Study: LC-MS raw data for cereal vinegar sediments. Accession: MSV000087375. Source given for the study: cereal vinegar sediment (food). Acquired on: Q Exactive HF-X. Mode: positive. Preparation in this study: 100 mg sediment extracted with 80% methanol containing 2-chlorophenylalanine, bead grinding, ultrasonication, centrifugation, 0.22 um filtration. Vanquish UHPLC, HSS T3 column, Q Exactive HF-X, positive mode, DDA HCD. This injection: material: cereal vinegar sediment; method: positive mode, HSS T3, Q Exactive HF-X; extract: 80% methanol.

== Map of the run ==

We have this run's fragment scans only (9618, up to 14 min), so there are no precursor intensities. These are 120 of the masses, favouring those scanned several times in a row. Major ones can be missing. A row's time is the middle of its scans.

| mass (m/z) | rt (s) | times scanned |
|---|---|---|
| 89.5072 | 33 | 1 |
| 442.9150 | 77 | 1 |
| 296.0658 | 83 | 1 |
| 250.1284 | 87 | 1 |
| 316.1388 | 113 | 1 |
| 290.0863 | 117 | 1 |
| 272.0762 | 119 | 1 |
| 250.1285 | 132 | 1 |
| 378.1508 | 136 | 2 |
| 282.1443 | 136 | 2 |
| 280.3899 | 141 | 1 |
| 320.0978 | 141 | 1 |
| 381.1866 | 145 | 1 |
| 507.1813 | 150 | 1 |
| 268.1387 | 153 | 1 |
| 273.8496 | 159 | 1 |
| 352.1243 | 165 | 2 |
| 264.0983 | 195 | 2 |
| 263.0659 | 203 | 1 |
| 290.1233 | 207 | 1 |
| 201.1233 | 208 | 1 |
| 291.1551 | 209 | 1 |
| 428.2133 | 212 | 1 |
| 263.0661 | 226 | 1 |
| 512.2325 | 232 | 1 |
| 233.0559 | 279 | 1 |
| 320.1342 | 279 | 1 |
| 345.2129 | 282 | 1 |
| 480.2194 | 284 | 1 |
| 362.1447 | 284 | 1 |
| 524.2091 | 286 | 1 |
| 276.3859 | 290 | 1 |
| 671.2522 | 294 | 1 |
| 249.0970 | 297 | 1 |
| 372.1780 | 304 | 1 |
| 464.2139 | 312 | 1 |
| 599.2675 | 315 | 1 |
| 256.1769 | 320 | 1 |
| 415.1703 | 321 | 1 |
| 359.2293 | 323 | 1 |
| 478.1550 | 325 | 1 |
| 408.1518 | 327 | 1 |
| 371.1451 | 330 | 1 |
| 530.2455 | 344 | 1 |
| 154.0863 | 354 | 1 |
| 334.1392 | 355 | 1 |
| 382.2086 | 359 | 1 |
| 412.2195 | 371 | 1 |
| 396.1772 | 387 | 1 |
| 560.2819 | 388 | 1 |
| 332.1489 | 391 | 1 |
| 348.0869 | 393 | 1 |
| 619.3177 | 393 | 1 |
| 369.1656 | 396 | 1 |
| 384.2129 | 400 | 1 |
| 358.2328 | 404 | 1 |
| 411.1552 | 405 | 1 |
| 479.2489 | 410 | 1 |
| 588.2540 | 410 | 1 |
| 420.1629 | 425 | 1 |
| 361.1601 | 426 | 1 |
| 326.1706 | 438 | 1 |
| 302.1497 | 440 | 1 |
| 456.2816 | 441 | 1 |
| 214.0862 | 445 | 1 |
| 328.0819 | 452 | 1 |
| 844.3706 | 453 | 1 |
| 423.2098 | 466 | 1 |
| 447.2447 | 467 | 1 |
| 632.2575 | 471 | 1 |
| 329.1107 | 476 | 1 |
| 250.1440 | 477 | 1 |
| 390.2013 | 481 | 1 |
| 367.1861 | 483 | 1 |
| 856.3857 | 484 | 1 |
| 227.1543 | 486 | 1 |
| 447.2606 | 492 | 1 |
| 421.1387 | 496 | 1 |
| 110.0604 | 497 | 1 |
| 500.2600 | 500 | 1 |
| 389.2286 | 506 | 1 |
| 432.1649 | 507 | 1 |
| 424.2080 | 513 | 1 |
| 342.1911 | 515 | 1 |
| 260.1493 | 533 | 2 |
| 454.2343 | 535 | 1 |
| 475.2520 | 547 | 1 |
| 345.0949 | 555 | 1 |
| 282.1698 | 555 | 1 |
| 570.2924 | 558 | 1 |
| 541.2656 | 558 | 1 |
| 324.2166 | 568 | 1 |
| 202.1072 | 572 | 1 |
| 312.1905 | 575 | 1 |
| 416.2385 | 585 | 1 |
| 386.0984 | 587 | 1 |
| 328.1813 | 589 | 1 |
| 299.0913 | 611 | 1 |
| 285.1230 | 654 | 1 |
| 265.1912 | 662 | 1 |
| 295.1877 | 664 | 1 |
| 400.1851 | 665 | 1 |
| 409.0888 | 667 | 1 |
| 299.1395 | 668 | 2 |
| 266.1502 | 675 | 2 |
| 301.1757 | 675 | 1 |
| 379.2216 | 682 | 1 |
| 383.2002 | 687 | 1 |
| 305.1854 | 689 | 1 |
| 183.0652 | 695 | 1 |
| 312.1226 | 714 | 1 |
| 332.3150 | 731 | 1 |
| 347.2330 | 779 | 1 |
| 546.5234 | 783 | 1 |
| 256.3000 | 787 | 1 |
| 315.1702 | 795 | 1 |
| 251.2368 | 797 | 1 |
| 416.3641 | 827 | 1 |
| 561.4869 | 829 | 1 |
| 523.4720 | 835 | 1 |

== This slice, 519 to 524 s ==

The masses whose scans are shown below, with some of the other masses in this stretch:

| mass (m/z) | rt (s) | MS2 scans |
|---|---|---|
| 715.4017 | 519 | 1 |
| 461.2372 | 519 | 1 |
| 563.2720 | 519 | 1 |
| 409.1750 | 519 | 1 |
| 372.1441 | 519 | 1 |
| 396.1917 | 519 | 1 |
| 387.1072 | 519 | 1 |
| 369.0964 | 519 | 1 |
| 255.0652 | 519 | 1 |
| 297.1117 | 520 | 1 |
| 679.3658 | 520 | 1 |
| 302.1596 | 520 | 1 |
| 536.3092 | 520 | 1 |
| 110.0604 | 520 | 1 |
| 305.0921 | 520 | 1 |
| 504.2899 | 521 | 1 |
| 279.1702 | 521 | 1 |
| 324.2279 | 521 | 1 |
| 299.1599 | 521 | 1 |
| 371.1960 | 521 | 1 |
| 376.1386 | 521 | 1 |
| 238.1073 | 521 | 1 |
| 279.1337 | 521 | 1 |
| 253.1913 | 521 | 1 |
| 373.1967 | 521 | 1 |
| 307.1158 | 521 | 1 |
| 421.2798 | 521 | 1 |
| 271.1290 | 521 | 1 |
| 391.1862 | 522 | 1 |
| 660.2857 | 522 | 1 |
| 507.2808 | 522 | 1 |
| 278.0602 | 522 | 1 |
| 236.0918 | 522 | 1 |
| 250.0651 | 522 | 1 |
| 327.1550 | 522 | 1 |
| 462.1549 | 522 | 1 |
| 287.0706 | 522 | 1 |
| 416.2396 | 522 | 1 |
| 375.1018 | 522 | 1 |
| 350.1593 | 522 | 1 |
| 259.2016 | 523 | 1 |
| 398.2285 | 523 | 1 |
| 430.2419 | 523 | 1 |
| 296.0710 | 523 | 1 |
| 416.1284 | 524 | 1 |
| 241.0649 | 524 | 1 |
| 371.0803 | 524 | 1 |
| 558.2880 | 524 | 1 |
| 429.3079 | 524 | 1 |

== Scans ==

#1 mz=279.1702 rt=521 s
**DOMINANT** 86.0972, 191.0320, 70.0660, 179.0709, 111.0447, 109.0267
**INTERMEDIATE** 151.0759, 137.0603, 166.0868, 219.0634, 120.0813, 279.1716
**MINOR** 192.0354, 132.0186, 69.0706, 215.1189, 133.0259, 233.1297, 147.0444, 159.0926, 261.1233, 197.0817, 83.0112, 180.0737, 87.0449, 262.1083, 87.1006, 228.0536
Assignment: C15H23N2O3+; most likely C15H22N2O3 as [M+H]+. No structure assigned. Likely class: Carboxylic acids and derivatives.
Fragment ions:
- 70.0660 = C4H8N+
- 86.0972 = C5H12N+
- 111.0447 = C6H7O2+
- 120.0813 = C8H10N+
- 137.0603 = C8H9O2+
- 151.0759 = C9H11O2+
- 166.0868 = C9H12NO2+
- 179.0709 = C10H11O3+
- 279.1716 = precursor

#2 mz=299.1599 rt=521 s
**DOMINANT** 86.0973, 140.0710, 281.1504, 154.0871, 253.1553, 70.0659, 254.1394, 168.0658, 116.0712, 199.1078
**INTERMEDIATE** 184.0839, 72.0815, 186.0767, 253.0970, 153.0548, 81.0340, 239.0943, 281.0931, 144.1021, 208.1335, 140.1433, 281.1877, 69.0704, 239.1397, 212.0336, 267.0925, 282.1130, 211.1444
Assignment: Composition C14H23N2O5+; not identified further.
Fragment ions:
- 69.0704 = C5H9+
- 70.0659 = C4H8N+
- 72.0815 = C4H10N+
- 81.0340 = C5H5O+
- 86.0973 = C5H12N+
- 116.0712 = C5H10NO2+
- 140.0710 = C7H10NO2+
- 140.1433 = C9H18N+
- 144.1021 = C7H14NO2+
- 153.0548 = C8H9O3+
- 154.0871 = C8H12NO2+
- 168.0658 = C8H10NO3+
- 186.0767 = C8H12NO4+
- 199.1078 = C9H15N2O3+
- 208.1335 = C12H18NO2+ (loss of C2H5NO3)
- 211.1444 = C11H19N2O2+ (loss of C3H4O3)
- 239.1397 = C12H19N2O3+ (loss of C2H4O2)
- 253.1553 = C13H21N2O3+ (loss of CH2O2)
- 254.1394 = C13H20NO4+ (loss of CH3NO)
- 281.1504 = C14H21N2O4+ (loss of H2O)

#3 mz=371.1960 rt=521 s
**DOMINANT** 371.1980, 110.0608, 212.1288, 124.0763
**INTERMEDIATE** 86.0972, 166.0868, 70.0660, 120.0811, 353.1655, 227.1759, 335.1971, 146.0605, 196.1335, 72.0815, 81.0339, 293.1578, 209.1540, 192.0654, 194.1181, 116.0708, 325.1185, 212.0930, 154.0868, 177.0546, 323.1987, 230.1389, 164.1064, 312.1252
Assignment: C21H27N2O4+; most likely C21H26N2O4 as [M+H]+. No structure assigned.
Fragment ions:
- 70.0660 = C4H8N+
- 72.0815 = C4H10N+
- 81.0339 = C5H5O+
- 86.0972 = C5H12N+
- 110.0608 = C6H8NO+
- 116.0708 = C5H10NO2+
- 120.0811 = C8H10N+
- 124.0763 = C7H10NO+
- 146.0605 = C9H8NO+
- 154.0868 = C8H12NO2+
- 166.0868 = C9H12NO2+
- 177.0546 = C10H9O3+
- 194.1181 = C11H16NO2+
- 196.1335 = C11H18NO2+
- 209.1540 = C13H21O2+
- 212.0930 = C10H14NO4+
- 212.1288 = C11H18NO3+
- 230.1389 = C11H20NO4+
- 312.1252 = C18H18NO4+ (loss of C3H9N)
- 371.1980 = precursor

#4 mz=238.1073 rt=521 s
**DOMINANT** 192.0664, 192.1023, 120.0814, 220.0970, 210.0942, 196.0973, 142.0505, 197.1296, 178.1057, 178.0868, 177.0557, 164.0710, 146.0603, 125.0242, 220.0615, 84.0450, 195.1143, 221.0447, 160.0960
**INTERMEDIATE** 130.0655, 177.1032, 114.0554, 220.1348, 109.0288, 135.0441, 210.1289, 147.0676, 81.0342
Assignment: Composition C12H16NO4+; not identified further.
Fragment ions:
- 81.0342 = C5H5O+
- 84.0450 = C4H6NO+
- 109.0288 = C6H5O2+
- 114.0554 = C5H8NO2+
- 120.0814 = C8H10N+
- 125.0242 = C6H5O3+
- 130.0655 = C9H8N+
- 135.0441 = C8H7O2+
- 142.0505 = C6H8NO3+ (loss of C6H8O)
- 146.0603 = C9H8NO+ (loss of C3H8O3)
- 147.0676 = C9H9NO+•
- 164.0710 = C9H10NO2+ (loss of C3H6O2)
- 177.0557 = C10H9O3+ (loss of C2H7NO)
- 178.0868 = C10H12NO2+ (loss of C2H4O2)
- 192.0664 = C10H10NO3+ (loss of C2H6O)
- 192.1023 = C11H14NO2+ (loss of CH2O2)
- 196.0973 = C10H14NO3+ (loss of C2H2O)
- 220.0970 = C12H14NO3+ (loss of H2O)

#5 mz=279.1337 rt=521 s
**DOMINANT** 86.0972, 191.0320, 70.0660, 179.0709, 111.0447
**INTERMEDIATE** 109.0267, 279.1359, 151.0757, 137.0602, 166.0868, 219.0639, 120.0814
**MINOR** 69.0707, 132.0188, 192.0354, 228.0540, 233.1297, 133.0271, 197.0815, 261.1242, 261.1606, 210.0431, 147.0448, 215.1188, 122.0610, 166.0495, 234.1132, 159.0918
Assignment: Best ion formula, uncertain: C14H19N2O4+. Possibly formed in the source.
Fragment ions:
- 70.0660 = C4H8N+
- 86.0972 = C5H12N+
- 111.0447 = C6H7O2+
- 120.0814 = C8H10N+
- 137.0602 = C8H9O2+
- 151.0757 = C9H11O2+
- 166.0868 = C9H12NO2+
- 179.0709 = C10H11O3+
- 279.1359 = precursor

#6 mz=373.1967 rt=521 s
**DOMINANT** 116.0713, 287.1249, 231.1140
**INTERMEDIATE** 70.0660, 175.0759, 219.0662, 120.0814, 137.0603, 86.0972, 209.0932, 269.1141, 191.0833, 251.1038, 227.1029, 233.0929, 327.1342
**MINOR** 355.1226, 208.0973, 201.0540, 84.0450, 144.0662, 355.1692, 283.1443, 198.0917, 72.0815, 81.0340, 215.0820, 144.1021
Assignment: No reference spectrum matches. Ranked ion formulas (unconfirmed): C17H29N2O7+ 0.44. By mass alone: 120.0814 C8H10N+, 116.0713 C5H10NO2+, 86.0972 C5H12N+, 70.0660 C4H8N+. Often a marker: 120.0814 (phenylalanine immonium), 70.0660 (proline immonium); isomers are possible.

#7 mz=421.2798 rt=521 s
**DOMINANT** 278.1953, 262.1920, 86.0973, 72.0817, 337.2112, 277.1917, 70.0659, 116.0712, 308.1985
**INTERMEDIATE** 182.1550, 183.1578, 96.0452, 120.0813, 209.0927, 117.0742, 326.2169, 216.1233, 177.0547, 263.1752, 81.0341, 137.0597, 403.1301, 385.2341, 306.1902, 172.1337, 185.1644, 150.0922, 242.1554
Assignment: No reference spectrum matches. No formula scored well. By mass alone: 150.0922 C9H12NO+, 120.0813 C8H10N+, 116.0712 C5H10NO2+, 96.0452 C5H6NO+, 86.0973 C5H12N+, 81.0341 C5H5O+, 72.0817 C4H10N+, 70.0659 C4H8N+. Often a marker: 86.0973 (leucine or isoleucine immonium), 70.0659 (proline immonium); isomers are possible.

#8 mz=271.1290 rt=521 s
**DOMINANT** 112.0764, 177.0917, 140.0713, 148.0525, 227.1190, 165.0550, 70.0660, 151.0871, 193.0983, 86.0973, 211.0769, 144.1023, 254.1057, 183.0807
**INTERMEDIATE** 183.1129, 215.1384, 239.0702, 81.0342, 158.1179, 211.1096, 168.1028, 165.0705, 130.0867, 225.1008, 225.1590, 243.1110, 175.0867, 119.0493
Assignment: Best ion formula, uncertain: C12H19N2O5+.
Fragment ions:
- 70.0660 = C4H8N+
- 81.0342 = C5H5O+
- 86.0973 = C5H12N+
- 112.0764 = C6H10NO+
- 119.0493 = C8H7O+
- 130.0867 = C6H12NO2+
- 140.0713 = C7H10NO2+
- 144.1023 = C7H14NO2+
- 148.0525 = C9H8O2+•
- 151.0871 = C8H11N2O+
- 158.1179 = C8H16NO2+
- 165.0550 = C9H9O3+
- 168.1028 = C9H14NO2+
- 175.0867 = C10H11N2O+
- 177.0917 = C11H13O2+ (loss of CH6N2O3)
- 183.1129 = C9H15N2O2+ (loss of C3H4O3)
- 193.0983 = C10H13N2O2+ (loss of C2H6O3)
- 211.1096 = C10H15N2O3+ (loss of C2H4O2)
- 225.1008 = C11H15NO4+•
- 243.1110 = C11H17NO5+•

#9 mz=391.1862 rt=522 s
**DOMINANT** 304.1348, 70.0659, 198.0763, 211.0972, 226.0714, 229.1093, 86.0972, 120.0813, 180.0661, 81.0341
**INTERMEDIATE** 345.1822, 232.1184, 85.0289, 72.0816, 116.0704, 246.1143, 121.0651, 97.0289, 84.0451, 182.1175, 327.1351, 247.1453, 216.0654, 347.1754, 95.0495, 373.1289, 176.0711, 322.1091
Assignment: Best formula C20H26N2O6 as [M+H]+; not identified further.
Fragment ions:
- 70.0659 = C4H8N+
- 72.0816 = C4H10N+
- 81.0341 = C5H5O+
- 84.0451 = C4H6NO+
- 85.0289 = C4H5O2+
- 86.0972 = C5H12N+
- 95.0495 = C6H7O+
- 97.0289 = C5H5O2+
- 116.0704 = C5H10NO2+
- 120.0813 = C8H10N+
- 121.0651 = C8H9O+
- 176.0711 = C10H10NO2+
- 180.0661 = C9H10NO3+
- 182.1175 = C10H16NO2+
- 198.0763 = C9H12NO4+
- 211.0972 = C11H15O4+
- 226.0714 = C10H12NO5+
- 232.1184 = C10H18NO5+
- 246.1143 = C14H16NO3+
- 247.1453 = C14H19N2O2+
- 327.1351 = C18H19N2O4+
- 345.1822 = C19H25N2O4+ (loss of CH2O2)
- 347.1754 = C19H25NO5+•

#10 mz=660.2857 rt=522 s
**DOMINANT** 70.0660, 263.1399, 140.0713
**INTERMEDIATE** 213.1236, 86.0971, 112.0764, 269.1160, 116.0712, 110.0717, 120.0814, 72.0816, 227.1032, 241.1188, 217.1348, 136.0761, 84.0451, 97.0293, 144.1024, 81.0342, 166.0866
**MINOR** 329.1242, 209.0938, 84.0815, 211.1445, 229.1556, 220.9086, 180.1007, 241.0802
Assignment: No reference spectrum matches. No formula scored well. By mass alone: 144.1024 C7H14NO2+, 140.0713 C7H10NO2+, 136.0761 C8H10NO+, 120.0814 C8H10N+, 116.0712 C5H10NO2+, 112.0764 C6H10NO+, 110.0717 C5H8N3+, 97.0293 C5H5O2+, 86.0971 C5H12N+, 84.0451 C4H6NO+, 81.0342 C5H5O+, 72.0816 C4H10N+, 70.0660 C4H8N+. Often a marker: 86.0971 (leucine or isoleucine immonium), 70.0660 (proline immonium); isomers are possible.

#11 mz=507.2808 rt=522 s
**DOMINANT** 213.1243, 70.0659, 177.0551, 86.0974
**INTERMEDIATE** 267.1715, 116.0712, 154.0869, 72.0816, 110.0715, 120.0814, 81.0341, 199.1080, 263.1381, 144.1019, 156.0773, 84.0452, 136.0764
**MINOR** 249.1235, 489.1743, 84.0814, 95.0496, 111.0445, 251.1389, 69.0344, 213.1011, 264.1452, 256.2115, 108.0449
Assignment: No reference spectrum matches. Ranked ion formulas (unconfirmed): C25H39N4O7+ 0.15. By mass alone: 156.0773 C6H10N3O2+, 154.0869 C8H12NO2+, 136.0764 C8H10NO+, 120.0814 C8H10N+, 116.0712 C5H10NO2+, 110.0715 C5H8N3+, 86.0974 C5H12N+, 84.0452 C4H6NO+, 81.0341 C5H5O+, 72.0816 C4H10N+, 70.0659 C4H8N+. Often a marker: 86.0974 (leucine or isoleucine immonium), 70.0659 (proline immonium); isomers are possible.

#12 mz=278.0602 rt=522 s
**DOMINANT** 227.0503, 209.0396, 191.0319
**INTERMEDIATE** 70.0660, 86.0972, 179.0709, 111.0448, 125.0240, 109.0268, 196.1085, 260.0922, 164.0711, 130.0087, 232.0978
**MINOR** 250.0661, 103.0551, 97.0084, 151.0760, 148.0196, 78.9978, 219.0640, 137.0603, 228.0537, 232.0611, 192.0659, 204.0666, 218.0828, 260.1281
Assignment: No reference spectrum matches. No formula scored well. By mass alone: 125.0240 C6H5O3+, 111.0448 C6H7O2+, 70.0660 C4H8N+. Often a marker: 70.0660 (proline immonium); isomers are possible.

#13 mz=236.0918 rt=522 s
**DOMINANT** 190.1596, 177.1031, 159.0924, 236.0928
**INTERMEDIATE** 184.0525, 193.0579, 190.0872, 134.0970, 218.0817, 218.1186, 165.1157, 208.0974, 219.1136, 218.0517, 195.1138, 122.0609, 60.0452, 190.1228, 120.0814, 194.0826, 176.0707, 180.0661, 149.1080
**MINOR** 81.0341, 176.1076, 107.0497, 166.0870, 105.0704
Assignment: Best ion formula, uncertain: C12H14NO4+. This scan alone may not settle the call. Much of the strong signal is not assigned to this ion.

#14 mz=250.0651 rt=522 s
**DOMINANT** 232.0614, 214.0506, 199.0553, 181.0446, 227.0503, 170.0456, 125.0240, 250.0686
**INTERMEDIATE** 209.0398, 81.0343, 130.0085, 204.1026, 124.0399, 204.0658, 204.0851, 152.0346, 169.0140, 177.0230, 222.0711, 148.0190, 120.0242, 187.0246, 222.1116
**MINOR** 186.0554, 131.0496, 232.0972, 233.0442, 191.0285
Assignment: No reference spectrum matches. No formula scored well. By mass alone: 124.0399 C6H6NO2+, 81.0343 C5H5O+.

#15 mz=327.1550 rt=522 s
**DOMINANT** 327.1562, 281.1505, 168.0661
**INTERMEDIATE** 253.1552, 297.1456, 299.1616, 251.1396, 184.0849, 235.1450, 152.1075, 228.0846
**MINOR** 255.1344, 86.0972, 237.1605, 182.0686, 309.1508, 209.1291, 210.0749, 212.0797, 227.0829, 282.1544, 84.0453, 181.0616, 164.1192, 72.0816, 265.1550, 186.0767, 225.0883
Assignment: C15H23N2O6+; most likely C15H22N2O6 as [M+H]+. No structure assigned. Likely class: Carboxylic acids and derivatives.
Fragment ions:
- 86.0972 = C5H12N+
- 152.1075 = C9H14NO+
- 168.0661 = C8H10NO3+
- 184.0849 = C8H12N2O3+•
- 209.1291 = C11H17N2O2+
- 235.1450 = C13H19N2O2+ (loss of C2H4O4)
- 237.1605 = C13H21N2O2+ (loss of C2H2O4)
- 251.1396 = C13H19N2O3+ (loss of C2H4O3)
- 253.1552 = C13H21N2O3+ (loss of C2H2O3)
- 255.1344 = C12H19N2O4+ (loss of C3H4O2)
- 281.1505 = C14H21N2O4+ (loss of CH2O2)
- 297.1456 = C14H21N2O5+ (loss of CH2O)
- 299.1616 = C14H23N2O5+ (loss of CO)
- 327.1562 = precursor

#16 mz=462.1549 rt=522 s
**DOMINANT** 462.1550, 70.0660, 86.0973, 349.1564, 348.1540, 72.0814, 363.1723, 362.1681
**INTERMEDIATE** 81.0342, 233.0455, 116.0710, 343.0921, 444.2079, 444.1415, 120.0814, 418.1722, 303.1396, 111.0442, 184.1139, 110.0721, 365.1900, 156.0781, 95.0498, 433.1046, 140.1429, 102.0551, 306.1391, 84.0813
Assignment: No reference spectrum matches. No formula scored well. By mass alone: 120.0814 C8H10N+, 116.0710 C5H10NO2+, 111.0442 C6H7O2+, 110.0721 C5H8N3+, 102.0551 C4H8NO2+, 95.0498 C6H7O+, 86.0973 C5H12N+, 84.0813 C5H10N+, 81.0342 C5H5O+, 72.0814 C4H10N+, 70.0660 C4H8N+. Often a marker: 120.0814 (phenylalanine immonium), 110.0721 (histidine immonium), 86.0973 (leucine or isoleucine immonium); isomers are possible.

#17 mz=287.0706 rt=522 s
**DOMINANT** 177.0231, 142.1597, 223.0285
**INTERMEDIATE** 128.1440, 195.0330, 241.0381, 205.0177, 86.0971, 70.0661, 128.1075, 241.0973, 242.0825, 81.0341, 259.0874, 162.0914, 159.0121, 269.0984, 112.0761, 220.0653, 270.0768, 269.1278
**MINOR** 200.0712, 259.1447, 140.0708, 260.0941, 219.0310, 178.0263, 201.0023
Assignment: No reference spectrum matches. No formula scored well. By mass alone: 128.1075 C7H14NO+, 112.0761 C6H10NO+, 86.0971 C5H12N+, 81.0341 C5H5O+, 70.0661 C4H8N+.

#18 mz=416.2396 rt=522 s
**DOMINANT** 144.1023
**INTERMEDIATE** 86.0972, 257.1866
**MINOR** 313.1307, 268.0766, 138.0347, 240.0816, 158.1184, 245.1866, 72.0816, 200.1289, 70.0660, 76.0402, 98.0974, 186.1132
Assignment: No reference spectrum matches. Ranked ion formulas (unconfirmed): C19H34N3O7+ 0.26. By mass alone: 144.1023 C7H14NO2+, 86.0972 C5H12N+. Often a marker: 86.0972 (leucine or isoleucine immonium); isomers are possible.

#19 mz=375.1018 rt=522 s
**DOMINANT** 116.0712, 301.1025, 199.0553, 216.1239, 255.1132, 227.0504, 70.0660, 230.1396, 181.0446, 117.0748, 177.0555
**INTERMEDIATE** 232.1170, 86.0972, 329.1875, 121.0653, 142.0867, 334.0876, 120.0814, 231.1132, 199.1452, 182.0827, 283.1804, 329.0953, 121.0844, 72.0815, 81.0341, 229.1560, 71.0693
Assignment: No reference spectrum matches. Ranked ion formulas (unconfirmed): C18H19N2O5S+ 0.22. Mass differences fit C2H2O3 to 301.1025. By mass alone: 142.0867 C7H12NO2+, 121.0653 C8H9O+, 120.0814 C8H10N+, 116.0712 C5H10NO2+, 86.0972 C5H12N+, 81.0341 C5H5O+, 72.0815 C4H10N+, 70.0660 C4H8N+. Often a marker: 86.0972 (leucine or isoleucine immonium), 70.0660 (proline immonium); isomers are possible.

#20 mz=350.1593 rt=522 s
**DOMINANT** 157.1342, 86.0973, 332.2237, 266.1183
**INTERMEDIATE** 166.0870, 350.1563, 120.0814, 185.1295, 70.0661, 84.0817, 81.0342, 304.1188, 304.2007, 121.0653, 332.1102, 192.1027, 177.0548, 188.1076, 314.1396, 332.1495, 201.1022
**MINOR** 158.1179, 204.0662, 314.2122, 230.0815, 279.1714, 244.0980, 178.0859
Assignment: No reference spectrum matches. No formula scored well. By mass alone: 157.1342 C8H17N2O+, 121.0653 C8H9O+, 120.0814 C8H10N+, 86.0973 C5H12N+, 84.0817 C5H10N+, 81.0342 C5H5O+. Often a marker: 120.0814 (phenylalanine immonium), 86.0973 (leucine or isoleucine immonium); isomers are possible.

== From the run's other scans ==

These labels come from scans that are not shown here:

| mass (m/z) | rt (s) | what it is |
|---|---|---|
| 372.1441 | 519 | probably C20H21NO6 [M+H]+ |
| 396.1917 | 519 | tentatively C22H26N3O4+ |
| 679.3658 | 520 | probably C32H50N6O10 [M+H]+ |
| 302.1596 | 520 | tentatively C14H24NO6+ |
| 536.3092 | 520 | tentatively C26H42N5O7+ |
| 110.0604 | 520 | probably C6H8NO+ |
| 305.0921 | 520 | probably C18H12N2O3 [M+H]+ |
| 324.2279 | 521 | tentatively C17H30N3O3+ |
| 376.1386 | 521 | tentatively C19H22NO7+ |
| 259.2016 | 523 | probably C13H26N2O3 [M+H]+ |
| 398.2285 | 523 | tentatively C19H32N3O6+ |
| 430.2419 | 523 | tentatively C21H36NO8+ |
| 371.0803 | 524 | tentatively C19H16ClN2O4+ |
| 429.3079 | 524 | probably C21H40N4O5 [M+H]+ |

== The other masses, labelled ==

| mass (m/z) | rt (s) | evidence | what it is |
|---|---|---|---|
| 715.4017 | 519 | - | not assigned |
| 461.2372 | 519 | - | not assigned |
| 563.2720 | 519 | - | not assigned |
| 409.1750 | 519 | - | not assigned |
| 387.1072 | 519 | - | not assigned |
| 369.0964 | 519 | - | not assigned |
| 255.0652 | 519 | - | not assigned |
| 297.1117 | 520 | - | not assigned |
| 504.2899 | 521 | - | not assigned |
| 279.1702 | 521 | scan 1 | probably C15H22N2O3 [M+H]+ |
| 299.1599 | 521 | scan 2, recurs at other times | C14H23N2O5+ (perhaps background, or a peak's tail) |
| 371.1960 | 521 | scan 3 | probably C21H26N2O4 [M+H]+ |
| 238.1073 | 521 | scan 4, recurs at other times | C12H16NO4+ (perhaps background, or a peak's tail) |
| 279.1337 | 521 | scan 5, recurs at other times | tentatively C14H19N2O4+ (perhaps background, or a peak's tail) |
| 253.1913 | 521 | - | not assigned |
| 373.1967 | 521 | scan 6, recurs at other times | not assigned (perhaps background, or a peak's tail) |
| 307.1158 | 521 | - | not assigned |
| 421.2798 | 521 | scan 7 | not assigned |
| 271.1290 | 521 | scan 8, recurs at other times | tentatively C12H19N2O5+ (perhaps background, or a peak's tail) |
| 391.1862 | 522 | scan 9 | probably C20H26N2O6 [M+H]+ |
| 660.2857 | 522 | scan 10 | not assigned |
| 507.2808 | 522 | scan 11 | not assigned |
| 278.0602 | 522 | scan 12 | not assigned |
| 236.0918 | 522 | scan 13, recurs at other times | tentatively C12H14NO4+ (the spectrum may be mixed) (perhaps background, or a peak's tail) |
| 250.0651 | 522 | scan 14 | not assigned |
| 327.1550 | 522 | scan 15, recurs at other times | probably C15H22N2O6 [M+H]+ (perhaps background, or a peak's tail) |
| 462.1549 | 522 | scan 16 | not assigned |
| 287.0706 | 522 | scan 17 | not assigned |
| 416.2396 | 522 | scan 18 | not assigned |
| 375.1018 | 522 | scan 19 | not assigned |
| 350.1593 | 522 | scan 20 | not assigned |
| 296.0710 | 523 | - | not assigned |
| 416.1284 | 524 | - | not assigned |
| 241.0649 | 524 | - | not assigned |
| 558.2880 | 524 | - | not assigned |